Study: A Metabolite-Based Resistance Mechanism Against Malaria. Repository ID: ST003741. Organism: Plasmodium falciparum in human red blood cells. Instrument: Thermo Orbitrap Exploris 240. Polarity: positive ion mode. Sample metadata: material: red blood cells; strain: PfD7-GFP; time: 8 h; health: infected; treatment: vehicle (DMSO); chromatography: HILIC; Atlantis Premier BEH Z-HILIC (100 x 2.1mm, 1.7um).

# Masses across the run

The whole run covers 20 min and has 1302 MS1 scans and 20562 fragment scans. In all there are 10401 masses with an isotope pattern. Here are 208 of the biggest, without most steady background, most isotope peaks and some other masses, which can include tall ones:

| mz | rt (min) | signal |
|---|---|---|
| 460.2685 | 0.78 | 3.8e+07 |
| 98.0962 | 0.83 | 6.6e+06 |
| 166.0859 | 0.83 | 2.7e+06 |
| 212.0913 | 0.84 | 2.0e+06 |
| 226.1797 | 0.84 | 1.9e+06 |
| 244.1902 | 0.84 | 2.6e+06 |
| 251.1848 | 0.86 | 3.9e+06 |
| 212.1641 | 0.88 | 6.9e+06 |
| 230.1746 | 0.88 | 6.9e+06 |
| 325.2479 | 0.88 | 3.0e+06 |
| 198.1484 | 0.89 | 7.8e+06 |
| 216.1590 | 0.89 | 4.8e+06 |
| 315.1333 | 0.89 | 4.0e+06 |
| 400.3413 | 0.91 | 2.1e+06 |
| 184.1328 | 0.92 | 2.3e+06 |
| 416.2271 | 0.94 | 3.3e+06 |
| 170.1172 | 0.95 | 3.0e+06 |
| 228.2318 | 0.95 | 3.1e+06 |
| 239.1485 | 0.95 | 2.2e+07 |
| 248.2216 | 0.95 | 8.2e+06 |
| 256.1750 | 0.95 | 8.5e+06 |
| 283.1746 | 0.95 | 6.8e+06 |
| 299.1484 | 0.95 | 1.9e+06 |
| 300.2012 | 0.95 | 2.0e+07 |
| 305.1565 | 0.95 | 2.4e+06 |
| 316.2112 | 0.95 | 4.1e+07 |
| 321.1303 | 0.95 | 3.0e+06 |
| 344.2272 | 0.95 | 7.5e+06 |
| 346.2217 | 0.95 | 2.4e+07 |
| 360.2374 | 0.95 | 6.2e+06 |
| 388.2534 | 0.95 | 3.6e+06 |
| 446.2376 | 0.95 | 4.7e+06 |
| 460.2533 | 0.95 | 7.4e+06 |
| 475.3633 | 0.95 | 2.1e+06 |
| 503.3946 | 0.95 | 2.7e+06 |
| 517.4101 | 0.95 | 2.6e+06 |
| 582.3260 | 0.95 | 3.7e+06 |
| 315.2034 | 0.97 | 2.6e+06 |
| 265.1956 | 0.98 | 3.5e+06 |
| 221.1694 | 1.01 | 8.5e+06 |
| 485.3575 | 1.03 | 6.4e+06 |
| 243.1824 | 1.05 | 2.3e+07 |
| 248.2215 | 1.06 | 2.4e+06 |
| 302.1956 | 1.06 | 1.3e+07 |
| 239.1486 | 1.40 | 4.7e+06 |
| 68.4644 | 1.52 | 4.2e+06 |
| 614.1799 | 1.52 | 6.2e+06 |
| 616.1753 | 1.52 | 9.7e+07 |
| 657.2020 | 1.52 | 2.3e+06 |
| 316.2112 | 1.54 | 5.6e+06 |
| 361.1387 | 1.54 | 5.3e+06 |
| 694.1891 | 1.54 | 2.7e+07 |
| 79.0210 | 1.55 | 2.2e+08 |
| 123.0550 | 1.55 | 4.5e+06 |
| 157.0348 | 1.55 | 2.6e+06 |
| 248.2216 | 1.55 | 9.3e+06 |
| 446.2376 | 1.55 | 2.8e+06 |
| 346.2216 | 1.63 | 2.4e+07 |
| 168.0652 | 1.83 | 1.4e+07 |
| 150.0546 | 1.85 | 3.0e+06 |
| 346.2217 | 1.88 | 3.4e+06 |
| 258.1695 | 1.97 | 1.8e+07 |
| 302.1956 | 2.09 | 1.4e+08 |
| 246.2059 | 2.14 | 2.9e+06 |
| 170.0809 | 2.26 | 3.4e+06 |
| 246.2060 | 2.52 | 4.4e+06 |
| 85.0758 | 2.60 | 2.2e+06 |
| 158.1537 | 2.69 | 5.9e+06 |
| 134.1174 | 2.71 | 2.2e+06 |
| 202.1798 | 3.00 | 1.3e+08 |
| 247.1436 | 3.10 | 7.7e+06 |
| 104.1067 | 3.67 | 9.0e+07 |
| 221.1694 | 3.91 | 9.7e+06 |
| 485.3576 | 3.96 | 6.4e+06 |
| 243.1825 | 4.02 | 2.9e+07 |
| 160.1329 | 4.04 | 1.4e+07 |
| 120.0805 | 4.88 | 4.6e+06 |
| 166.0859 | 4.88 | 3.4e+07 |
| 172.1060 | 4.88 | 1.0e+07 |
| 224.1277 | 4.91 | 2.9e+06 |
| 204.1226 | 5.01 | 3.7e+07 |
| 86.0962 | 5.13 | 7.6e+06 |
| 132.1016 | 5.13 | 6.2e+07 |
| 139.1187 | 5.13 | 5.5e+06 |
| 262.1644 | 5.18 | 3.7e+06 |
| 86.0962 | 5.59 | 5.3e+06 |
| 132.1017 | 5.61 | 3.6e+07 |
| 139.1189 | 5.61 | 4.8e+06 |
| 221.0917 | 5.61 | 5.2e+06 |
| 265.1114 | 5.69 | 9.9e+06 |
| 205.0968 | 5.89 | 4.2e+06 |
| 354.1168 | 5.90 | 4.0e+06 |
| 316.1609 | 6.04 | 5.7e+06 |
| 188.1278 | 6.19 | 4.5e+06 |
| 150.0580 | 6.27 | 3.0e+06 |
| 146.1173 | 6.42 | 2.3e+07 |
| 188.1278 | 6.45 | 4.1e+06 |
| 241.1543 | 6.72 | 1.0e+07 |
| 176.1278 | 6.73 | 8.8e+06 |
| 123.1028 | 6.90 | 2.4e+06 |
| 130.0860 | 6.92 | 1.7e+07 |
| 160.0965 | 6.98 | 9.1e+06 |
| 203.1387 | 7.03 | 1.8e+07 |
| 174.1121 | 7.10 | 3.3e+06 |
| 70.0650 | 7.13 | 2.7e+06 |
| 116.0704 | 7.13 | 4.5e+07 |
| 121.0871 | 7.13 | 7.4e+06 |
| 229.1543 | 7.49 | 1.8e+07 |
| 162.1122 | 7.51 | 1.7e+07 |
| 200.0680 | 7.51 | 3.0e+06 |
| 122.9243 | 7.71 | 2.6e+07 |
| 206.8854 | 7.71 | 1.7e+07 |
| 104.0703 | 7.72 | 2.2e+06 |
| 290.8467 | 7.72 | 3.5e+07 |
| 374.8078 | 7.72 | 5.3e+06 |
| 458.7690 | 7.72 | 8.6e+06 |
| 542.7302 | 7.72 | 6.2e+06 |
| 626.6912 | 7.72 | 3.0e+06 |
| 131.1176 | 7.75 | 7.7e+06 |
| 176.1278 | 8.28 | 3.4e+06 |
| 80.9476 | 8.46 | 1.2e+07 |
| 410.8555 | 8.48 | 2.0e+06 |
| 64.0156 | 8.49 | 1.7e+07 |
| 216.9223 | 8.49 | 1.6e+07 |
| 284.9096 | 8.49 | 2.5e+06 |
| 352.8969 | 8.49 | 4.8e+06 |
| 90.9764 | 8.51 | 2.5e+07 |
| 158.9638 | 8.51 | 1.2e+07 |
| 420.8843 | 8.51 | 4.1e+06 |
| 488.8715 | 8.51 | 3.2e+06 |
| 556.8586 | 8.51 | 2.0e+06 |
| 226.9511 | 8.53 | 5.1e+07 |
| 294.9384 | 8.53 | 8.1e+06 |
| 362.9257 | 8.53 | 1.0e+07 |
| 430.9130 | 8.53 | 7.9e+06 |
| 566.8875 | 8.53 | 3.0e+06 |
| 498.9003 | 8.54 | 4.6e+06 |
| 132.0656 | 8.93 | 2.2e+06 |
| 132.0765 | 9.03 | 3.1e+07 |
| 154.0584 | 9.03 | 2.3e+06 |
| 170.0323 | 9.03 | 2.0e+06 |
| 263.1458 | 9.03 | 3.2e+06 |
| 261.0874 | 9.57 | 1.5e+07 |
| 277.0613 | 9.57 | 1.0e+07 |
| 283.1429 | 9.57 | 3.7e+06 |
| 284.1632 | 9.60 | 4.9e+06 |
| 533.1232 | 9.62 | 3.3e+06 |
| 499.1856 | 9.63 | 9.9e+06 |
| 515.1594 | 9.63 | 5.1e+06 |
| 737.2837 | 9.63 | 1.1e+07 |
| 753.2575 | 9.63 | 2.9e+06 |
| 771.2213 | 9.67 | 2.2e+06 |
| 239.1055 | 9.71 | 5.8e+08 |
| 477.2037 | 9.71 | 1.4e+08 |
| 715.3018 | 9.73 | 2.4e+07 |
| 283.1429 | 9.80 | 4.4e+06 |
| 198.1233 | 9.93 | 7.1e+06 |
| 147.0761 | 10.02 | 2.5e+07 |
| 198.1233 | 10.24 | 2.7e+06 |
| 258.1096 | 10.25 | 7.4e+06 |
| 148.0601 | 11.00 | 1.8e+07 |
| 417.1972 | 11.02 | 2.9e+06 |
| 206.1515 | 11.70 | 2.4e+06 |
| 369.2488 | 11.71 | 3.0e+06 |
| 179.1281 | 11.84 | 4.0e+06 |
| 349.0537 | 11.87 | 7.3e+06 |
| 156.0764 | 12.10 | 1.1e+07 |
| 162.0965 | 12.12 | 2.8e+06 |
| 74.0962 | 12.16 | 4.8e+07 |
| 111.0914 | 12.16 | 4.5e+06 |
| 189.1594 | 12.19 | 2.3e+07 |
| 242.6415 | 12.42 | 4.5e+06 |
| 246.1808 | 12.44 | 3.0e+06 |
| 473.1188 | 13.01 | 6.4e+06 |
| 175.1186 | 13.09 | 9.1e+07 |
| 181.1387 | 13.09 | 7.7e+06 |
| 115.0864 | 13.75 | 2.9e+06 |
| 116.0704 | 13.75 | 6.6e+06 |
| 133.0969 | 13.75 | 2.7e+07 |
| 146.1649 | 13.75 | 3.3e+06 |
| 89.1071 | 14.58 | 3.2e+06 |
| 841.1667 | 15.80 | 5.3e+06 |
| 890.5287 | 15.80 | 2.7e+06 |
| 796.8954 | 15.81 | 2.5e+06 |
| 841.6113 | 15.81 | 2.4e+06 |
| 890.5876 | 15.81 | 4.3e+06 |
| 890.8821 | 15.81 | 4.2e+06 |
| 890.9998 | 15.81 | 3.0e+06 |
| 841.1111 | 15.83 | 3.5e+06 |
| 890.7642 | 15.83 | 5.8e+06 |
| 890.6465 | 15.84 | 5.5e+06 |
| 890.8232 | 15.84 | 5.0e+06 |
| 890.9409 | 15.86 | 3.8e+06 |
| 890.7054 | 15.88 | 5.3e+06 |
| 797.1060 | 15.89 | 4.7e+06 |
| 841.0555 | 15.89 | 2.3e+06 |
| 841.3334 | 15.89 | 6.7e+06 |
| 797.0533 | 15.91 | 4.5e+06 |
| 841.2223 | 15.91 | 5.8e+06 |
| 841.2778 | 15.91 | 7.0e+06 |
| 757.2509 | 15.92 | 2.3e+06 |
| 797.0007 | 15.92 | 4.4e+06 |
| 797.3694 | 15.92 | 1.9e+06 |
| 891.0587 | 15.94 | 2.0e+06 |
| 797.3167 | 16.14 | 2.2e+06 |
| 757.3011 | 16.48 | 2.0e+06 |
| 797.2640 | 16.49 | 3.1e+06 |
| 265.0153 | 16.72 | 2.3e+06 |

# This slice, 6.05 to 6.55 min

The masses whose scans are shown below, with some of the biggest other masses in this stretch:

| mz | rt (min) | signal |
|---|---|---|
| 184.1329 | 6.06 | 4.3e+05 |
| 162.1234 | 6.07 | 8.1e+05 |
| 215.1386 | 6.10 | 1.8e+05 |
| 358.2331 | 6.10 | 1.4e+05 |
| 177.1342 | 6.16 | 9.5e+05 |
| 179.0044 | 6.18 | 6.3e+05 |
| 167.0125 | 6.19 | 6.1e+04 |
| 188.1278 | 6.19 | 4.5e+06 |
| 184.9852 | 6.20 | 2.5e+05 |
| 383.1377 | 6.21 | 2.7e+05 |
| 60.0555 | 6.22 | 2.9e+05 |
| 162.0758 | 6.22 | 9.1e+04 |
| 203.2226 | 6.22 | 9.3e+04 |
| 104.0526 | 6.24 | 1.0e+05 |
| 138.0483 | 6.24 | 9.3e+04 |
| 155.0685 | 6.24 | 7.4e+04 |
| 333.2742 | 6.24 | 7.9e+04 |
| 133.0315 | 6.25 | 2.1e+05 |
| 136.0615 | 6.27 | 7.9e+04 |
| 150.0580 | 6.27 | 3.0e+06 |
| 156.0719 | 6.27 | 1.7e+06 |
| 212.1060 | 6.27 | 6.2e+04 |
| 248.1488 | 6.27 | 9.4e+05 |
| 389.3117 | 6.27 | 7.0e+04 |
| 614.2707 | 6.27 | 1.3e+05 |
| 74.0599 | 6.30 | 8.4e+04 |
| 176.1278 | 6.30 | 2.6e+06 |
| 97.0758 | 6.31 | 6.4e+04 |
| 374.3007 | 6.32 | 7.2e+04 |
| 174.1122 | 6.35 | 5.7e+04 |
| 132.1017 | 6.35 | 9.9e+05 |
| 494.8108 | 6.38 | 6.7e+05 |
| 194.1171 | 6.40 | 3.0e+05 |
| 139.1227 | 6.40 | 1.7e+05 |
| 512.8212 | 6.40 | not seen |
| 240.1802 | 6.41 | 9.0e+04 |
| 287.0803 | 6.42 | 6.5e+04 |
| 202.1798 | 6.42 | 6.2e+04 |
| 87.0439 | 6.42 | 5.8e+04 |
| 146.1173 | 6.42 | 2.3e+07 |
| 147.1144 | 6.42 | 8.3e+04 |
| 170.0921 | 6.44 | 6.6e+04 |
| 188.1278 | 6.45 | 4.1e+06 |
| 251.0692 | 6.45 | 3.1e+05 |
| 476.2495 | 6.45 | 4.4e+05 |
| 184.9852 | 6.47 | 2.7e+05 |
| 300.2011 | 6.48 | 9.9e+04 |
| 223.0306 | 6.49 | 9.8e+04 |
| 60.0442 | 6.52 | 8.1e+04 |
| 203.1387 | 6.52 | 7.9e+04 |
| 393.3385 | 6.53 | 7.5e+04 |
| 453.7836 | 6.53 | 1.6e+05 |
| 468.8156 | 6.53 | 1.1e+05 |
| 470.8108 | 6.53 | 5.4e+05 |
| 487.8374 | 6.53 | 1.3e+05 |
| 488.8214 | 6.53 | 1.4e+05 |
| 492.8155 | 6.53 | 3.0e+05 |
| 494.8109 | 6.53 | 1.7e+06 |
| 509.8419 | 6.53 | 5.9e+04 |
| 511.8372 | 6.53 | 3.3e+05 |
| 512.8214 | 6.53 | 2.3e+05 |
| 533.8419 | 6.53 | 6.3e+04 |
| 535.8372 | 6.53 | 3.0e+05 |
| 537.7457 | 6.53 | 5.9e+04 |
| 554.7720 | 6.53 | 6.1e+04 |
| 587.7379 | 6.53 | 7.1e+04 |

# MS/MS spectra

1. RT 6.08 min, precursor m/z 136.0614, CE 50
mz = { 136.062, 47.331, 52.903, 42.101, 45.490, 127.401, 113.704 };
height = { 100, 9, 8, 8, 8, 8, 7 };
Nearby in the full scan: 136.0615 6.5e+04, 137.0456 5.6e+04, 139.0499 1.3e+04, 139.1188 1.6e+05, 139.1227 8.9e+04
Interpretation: Ion formula C5H6N5+; adduct and structure open. A better scan would help confirm this.

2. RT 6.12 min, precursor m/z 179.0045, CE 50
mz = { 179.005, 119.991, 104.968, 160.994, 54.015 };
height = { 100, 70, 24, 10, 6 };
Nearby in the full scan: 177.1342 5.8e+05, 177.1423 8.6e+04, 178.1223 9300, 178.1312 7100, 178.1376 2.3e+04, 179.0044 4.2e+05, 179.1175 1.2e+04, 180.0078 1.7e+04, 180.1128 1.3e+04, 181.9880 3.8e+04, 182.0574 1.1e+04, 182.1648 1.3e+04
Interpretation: Reads as inorganic or metal-containing ion. A better scan would help confirm this.

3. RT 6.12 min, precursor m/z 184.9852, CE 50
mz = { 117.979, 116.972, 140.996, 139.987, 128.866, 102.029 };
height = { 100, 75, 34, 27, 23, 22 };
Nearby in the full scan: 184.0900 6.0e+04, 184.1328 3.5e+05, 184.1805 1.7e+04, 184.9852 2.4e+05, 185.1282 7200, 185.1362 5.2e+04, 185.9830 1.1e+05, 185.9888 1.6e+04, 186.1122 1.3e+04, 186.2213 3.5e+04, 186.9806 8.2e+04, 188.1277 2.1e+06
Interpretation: Reads as inorganic or metal-containing ion.

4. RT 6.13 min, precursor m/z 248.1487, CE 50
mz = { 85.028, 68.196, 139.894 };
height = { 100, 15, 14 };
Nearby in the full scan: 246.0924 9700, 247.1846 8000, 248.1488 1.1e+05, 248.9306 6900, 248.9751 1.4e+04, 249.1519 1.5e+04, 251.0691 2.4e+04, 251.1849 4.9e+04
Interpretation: Ion formula C11H22NO5+; adduct and structure open. A better scan would help confirm this.
Assigned peaks:
  85.028 = C4H5O2+

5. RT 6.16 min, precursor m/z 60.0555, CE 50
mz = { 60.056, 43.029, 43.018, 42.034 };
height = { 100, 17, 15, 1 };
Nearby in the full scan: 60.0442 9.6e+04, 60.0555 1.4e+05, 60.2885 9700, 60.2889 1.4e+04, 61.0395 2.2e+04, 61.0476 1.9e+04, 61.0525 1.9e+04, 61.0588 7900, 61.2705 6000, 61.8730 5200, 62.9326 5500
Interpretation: Likely Guanidine, N=C(N)N (CH5N3, [M+H]+). Class: Organonitrogen compounds.
Ranked candidates for CH5N3 [M+H]+:
  Guanidine, N=C(N)N, p=0.79
  something else, p=0.21

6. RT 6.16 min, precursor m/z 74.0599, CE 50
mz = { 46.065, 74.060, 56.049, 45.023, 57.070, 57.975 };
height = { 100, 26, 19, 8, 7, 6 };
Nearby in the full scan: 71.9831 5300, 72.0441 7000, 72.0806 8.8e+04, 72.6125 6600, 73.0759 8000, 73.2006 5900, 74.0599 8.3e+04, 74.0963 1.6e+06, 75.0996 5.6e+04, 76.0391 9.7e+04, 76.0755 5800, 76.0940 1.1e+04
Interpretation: Ion C3H8NO+, likely [M+H]+ of C3H7NO; structure open. The spectrum may be mixed.
Ranked candidates for C3H7NO [M+H]+:
  Dimethylformamide, CN(C)C=O, p=0.49
  N-Methylacetamide, CNC(C)=O, p=0.11
  something else, p=0.40
Assigned peaks:
  46.065 = C2H8N+ loss of CO
  56.049 = C3H6N+ loss of H2O
  74.060 = precursor

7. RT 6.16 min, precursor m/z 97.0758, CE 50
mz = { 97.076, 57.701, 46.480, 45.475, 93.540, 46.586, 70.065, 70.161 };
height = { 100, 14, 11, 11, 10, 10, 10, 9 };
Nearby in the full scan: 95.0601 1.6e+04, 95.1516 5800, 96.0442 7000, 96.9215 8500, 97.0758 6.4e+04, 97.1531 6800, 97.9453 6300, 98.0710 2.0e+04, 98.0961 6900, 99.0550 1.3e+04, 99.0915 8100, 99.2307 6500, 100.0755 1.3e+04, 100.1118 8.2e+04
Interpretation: Ion formula C5H9N2+; adduct and structure open. A better scan would help confirm this.

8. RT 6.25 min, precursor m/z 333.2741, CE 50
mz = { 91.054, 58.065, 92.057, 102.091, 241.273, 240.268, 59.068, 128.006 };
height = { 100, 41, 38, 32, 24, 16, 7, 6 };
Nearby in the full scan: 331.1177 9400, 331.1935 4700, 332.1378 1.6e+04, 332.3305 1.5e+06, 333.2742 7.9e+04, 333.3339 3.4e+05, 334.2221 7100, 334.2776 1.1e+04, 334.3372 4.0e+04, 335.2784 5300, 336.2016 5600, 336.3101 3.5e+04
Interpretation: Low-mass fragments fit 102.091 C5H12NO+, 91.054 C7H7+, 58.065 C3H8N+. The spectrum may be mixed.

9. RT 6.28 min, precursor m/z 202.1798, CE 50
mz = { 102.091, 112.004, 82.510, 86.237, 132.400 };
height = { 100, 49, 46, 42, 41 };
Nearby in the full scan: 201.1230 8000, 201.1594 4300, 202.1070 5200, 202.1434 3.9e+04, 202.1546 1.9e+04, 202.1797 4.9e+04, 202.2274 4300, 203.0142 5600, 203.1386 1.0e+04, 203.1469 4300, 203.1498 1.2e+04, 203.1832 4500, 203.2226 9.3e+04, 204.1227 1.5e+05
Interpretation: Ion formula C11H24NO2+; adduct and structure open. A better scan would help confirm this. The spectrum may be mixed.

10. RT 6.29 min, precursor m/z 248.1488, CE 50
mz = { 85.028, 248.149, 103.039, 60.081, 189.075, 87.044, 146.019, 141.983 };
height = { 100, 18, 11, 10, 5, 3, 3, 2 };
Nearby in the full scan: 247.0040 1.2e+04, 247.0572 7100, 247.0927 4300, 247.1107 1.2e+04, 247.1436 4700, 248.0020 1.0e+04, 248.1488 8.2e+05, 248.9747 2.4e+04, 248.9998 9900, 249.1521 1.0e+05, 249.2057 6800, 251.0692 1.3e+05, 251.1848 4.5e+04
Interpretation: [M+H]+ of CAR 4:0;O, C11H21NO5 (rule-based lipid annotation). The places of the oxygens and of any double bond are not determined.
Assigned peaks:
  60.081 = C3H10N+
  85.028 = C4H5O2+
  103.039 = C4H7O3+
  189.075 = C8H13O5+ loss of C3H9N
  248.149 = precursor

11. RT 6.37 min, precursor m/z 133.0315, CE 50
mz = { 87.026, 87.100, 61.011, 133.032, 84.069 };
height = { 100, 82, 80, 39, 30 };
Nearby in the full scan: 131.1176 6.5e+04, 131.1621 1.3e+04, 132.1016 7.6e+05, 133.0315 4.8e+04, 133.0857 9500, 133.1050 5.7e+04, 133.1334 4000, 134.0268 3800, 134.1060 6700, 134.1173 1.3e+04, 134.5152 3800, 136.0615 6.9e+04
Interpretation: Ion formula C5H9O2S+; adduct and structure open.
Assigned peaks:
  61.011 = C2H5S+ loss of C3H4O2
  87.026 = C4H7S+ loss of CH2O2
  133.032 = precursor

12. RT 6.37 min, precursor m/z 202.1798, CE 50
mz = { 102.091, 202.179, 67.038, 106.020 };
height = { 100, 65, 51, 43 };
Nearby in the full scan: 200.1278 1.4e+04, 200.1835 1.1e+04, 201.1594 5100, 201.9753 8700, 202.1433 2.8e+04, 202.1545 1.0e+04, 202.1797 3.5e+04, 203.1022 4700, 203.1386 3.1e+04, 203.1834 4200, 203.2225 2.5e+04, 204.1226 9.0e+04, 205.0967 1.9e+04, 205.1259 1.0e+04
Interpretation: Ion formula C11H24NO2+; adduct and structure open.
Assigned peaks:
  102.091 = C5H12NO+
  202.179 = precursor

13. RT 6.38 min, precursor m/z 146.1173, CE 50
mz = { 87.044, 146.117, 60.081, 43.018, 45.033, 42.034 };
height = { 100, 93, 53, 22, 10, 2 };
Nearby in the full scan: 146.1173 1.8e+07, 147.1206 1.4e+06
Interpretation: Ion formula C7H16NO2+; adduct and structure open.
Assigned peaks:
  43.018 = C2H3O+
  45.033 = C2H5O+
  60.081 = C3H10N+ loss of C4H6O2
  87.044 = C4H7O2+ loss of C3H9N
  146.117 = precursor

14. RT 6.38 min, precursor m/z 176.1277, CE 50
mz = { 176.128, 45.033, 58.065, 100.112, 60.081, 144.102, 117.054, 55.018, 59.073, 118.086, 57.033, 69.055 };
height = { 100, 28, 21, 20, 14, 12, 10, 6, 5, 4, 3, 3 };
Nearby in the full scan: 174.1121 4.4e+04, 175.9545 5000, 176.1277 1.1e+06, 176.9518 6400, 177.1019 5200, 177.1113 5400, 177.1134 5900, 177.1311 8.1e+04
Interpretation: Ion formula C8H18NO3+; adduct and structure open.
Assigned peaks:
  45.033 = C2H5O+
  55.018 = C3H3O+
  57.033 = C3H5O+
  58.065 = C3H8N+
  60.081 = C3H10N+
  100.112 = C6H14N+ loss of C2H4O3
  117.054 = C5H9O3+ loss of C3H9N
  118.086 = C5H12NO2+ loss of C3H6O
  144.102 = C7H14NO2+ loss of CH4O
  176.128 = precursor

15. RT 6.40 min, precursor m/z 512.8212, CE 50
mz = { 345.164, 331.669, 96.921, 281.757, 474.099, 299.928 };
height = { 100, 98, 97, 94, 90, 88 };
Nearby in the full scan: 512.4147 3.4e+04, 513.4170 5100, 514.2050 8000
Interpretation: Reads as inorganic or metal-containing ion.

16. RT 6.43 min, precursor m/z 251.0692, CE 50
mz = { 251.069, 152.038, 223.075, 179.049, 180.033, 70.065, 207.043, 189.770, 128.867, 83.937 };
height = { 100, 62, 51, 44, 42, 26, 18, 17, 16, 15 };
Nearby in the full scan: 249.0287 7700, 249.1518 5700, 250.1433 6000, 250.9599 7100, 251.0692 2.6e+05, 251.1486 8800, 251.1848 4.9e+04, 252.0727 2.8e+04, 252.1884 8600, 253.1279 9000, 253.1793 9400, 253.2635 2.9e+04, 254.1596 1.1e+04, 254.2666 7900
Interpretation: Ion formula C8H15N2O5S+; adduct and structure open.
Assigned peaks:
  70.065 = C4H8N+
  152.038 = C4H10NO3S+ loss of C4H5NO2
  180.033 = C5H10NO4S+ loss of C3H5NO
  207.043 = C6H11N2O4S+ loss of C2H4O
  223.075 = C7H15N2O4S+ loss of CO
  251.069 = precursor

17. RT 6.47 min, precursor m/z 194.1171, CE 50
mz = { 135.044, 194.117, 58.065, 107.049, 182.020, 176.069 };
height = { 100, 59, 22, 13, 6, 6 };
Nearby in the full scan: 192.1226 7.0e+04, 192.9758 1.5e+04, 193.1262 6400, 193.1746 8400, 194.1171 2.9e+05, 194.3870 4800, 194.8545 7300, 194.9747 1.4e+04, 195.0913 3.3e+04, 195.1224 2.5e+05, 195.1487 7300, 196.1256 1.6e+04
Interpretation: Precursor loses C3H9N to 135.044. Low-mass fragments fit 107.049 C7H7O+, 58.065 C3H8N+.

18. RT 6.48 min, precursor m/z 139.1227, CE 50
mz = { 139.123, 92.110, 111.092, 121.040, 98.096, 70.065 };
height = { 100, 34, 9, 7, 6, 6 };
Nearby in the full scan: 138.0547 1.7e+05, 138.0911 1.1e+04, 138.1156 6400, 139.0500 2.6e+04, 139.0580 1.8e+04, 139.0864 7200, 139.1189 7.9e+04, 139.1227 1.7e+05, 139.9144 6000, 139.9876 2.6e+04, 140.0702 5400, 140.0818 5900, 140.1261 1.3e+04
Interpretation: Ion formula C8H15N2+; adduct and structure open.

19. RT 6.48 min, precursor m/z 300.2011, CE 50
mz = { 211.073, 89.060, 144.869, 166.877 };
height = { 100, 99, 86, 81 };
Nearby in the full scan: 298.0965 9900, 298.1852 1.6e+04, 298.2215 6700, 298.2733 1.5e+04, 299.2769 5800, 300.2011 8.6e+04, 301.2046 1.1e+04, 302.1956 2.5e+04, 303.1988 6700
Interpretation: Ion formula C12H30NO7+; adduct and structure open. A better scan would help confirm this. Much of the strong signal is not assigned to this ion.

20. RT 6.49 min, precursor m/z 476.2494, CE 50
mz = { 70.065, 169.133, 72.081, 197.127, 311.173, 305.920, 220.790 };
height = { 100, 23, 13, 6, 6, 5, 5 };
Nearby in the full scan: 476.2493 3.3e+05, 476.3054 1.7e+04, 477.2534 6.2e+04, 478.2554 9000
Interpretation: Tentatively Pro-Val-Asn-Phe, CC(C)C(NC(=O)C1CCCN1)C(=O)NC(CC(N)=O)C(=O)NC(Cc1ccccc1)C(=O)O or a related isomer (C23H33N5O6, [M+H]+).
Ranked candidates for C23H33N5O6 [M+H]+:
  Pro-Val-Asn-Phe, CC(C)C(NC(=O)C1CCCN1)C(=O)NC(CC(N)=O)C(=O)NC(Cc1ccccc1)C(=O)O, p=0.20
  CC(C)C(NC(=O)C1CCCN1)C(=O)NC(Cc1ccccc1)C(=O)NC(CC(N)=O)C(=O)O (in silico), p=0.04
  something else, p=0.76
Assigned peaks:
  70.065 = C4H8N+
  72.081 = C4H10N+
  169.133 = C9H17N2O+

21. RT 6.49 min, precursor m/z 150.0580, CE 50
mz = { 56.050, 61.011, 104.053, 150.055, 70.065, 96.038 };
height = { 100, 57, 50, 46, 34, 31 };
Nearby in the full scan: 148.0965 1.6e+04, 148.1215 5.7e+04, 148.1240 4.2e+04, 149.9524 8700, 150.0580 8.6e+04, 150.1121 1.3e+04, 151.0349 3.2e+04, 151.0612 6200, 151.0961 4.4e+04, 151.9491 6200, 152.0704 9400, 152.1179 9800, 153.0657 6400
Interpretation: Ion C5H12NO2S+, likely [M+H]+ of C5H11NO2S; structure open. Class: Carboxylic acids and derivatives.
Ranked candidates for C5H11NO2S [M+H]+:
  Methionine, CSCCC(N)C(=O)O, p=0.48
  something else, p=0.52
Assigned peaks:
  56.050 = C3H6N+ loss of C2H6O2S
  61.011 = C2H5S+ loss of C3H7NO2
  70.065 = C4H8N+ loss of CH4O2S
  104.053 = C4H10NS+ loss of CH2O2

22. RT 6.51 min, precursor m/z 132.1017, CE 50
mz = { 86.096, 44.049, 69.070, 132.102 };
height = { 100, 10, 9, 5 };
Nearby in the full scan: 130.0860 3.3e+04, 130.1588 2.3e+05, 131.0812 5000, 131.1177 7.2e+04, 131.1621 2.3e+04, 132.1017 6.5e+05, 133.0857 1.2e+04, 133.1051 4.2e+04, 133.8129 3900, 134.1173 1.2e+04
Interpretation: Likely Leucine, CC(C)CC(N)C(=O)O or a close isomer (C6H13NO2, [M+H]+).
Assigned peaks:
  44.049 = C2H6N+ loss of C4H8O2
  69.070 = C5H9+ loss of CH5NO2
  86.096 = C5H12N+ loss of CH2O2
  132.102 = precursor

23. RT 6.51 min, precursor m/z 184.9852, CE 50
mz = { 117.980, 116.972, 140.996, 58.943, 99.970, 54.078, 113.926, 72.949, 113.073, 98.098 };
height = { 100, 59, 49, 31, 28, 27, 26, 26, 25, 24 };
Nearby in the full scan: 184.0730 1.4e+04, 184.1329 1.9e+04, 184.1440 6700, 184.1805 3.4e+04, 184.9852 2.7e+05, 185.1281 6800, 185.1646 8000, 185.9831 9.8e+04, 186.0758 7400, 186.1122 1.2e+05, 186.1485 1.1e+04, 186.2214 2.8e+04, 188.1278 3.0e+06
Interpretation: Reads as inorganic or metal-containing ion.

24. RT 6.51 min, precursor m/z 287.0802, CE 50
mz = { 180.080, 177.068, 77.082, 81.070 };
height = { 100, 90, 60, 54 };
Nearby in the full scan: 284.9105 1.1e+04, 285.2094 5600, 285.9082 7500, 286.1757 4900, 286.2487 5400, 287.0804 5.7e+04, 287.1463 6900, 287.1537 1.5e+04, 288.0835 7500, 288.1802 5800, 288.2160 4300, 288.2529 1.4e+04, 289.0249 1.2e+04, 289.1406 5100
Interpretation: Ion formula probably C9H21O6P2+. Much of the strong signal is not assigned to this ion.

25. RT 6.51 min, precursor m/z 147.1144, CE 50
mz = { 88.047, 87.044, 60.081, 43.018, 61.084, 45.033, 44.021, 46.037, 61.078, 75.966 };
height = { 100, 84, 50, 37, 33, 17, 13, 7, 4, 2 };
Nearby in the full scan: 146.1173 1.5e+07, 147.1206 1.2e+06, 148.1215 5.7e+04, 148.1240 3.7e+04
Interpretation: Low-mass fragments fit 87.044 C4H7O2+, 60.081 C3H10N+, 45.033 C2H5O+, 43.018 C2H3O+. The spectrum may be mixed.

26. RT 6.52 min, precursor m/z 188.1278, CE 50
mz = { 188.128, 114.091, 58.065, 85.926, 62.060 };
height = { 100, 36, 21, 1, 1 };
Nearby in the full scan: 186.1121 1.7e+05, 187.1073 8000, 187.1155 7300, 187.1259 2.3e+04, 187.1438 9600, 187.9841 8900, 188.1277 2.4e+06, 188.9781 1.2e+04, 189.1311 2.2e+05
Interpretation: Ion C9H18NO3+, likely [M+H]+ of C9H17NO3; structure open.
Assigned peaks:
  58.065 = C3H8N+
  114.091 = C6H12NO+ loss of C3H6O2
  188.128 = precursor

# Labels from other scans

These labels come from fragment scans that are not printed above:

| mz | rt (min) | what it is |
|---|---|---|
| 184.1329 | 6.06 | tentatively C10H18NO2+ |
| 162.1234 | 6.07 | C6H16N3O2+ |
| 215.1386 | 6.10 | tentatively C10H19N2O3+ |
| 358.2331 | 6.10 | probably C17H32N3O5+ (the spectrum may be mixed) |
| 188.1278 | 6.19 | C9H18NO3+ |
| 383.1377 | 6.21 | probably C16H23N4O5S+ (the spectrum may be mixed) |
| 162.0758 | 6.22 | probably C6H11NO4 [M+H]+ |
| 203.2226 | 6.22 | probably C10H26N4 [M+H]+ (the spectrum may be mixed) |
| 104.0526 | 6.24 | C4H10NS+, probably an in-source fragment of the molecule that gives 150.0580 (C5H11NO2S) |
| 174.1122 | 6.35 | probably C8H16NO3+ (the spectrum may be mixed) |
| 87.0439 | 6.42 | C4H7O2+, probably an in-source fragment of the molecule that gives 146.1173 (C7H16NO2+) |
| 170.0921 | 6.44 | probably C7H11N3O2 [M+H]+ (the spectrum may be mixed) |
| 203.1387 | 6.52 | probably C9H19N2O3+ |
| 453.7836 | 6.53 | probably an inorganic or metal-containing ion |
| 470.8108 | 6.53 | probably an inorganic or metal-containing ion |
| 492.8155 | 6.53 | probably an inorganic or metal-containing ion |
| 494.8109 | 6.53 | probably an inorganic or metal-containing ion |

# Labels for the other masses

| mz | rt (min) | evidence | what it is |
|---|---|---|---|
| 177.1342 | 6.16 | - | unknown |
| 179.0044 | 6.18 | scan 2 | probably an inorganic or metal-containing ion |
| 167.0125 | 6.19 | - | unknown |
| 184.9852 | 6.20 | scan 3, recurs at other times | probably an inorganic or metal-containing ion (perhaps background, or a peak's tail) |
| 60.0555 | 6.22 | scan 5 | likely Guanidine, CH5N3 [M+H]+ |
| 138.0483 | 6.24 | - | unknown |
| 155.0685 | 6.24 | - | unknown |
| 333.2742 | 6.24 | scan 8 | unknown |
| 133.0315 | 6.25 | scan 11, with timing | probably [M+H-NH3]+ of the molecule that gives 150.0580 (C5H11NO2S) |
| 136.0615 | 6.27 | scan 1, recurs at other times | probably C5H6N5+ (perhaps background, or a peak's tail) |
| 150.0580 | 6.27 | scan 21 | probably C5H11NO2S [M+H]+ |
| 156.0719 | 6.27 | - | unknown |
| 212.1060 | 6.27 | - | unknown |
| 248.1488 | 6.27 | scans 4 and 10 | CAR 4:0;O, C11H21NO5 [M+H]+ |
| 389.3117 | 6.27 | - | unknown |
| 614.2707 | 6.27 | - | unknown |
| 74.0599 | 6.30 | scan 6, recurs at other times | probably C3H7NO [M+H]+ (the spectrum may be mixed) (perhaps background, or a peak's tail) |
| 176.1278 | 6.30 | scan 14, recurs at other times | C8H18NO3+ (perhaps background, or a peak's tail) |
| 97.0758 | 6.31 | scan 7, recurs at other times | probably C5H9N2+ (perhaps background, or a peak's tail) |
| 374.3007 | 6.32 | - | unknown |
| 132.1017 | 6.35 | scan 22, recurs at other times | likely Leucine or an isomer, C6H13NO2 [M+H]+ (perhaps background, or a peak's tail) |
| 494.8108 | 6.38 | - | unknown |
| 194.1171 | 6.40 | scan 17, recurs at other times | unknown (perhaps background, or a peak's tail) |
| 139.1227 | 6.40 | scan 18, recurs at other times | probably C8H15N2+ (perhaps background, or a peak's tail) |
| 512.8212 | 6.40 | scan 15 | probably an inorganic or metal-containing ion (not in the survey scan, so doubtful) |
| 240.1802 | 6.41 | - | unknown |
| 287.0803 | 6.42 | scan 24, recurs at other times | tentatively C9H21O6P2+ (the spectrum may be mixed) (perhaps background, or a peak's tail) |
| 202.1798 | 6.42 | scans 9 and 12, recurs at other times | probably C11H24NO2+ (the spectrum may be mixed) (perhaps background, or a peak's tail) |
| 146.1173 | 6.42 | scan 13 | C7H16NO2+ |
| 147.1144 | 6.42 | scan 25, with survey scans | probably an isotope peak of 146.1173 |
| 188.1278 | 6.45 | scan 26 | probably C9H17NO3 [M+H]+ |
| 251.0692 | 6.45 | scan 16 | C8H15N2O5S+ |
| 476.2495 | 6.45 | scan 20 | tentatively Pro-Val-Asn-Phe or an isomer, C23H33N5O6 [M+H]+ |
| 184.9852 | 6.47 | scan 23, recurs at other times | probably an inorganic or metal-containing ion (perhaps background, or a peak's tail) |
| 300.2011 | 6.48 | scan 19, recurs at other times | probably C12H30NO7+ (the spectrum may be mixed) (perhaps background, or a peak's tail) |
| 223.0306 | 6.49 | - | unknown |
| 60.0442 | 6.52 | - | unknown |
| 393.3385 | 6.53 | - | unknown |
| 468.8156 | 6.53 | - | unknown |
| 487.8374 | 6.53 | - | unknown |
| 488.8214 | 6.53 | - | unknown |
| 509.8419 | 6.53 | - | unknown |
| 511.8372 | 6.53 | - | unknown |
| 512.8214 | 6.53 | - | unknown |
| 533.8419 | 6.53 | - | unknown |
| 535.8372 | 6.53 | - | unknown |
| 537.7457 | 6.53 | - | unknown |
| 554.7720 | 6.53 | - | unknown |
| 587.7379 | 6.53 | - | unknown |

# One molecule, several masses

- At 6.27 min, 3 masses probably come from one molecule, C5H11NO2S: 150.0580 [M+H]+, 133.0315 [M+H-NH3]+ and 104.0526 fragment.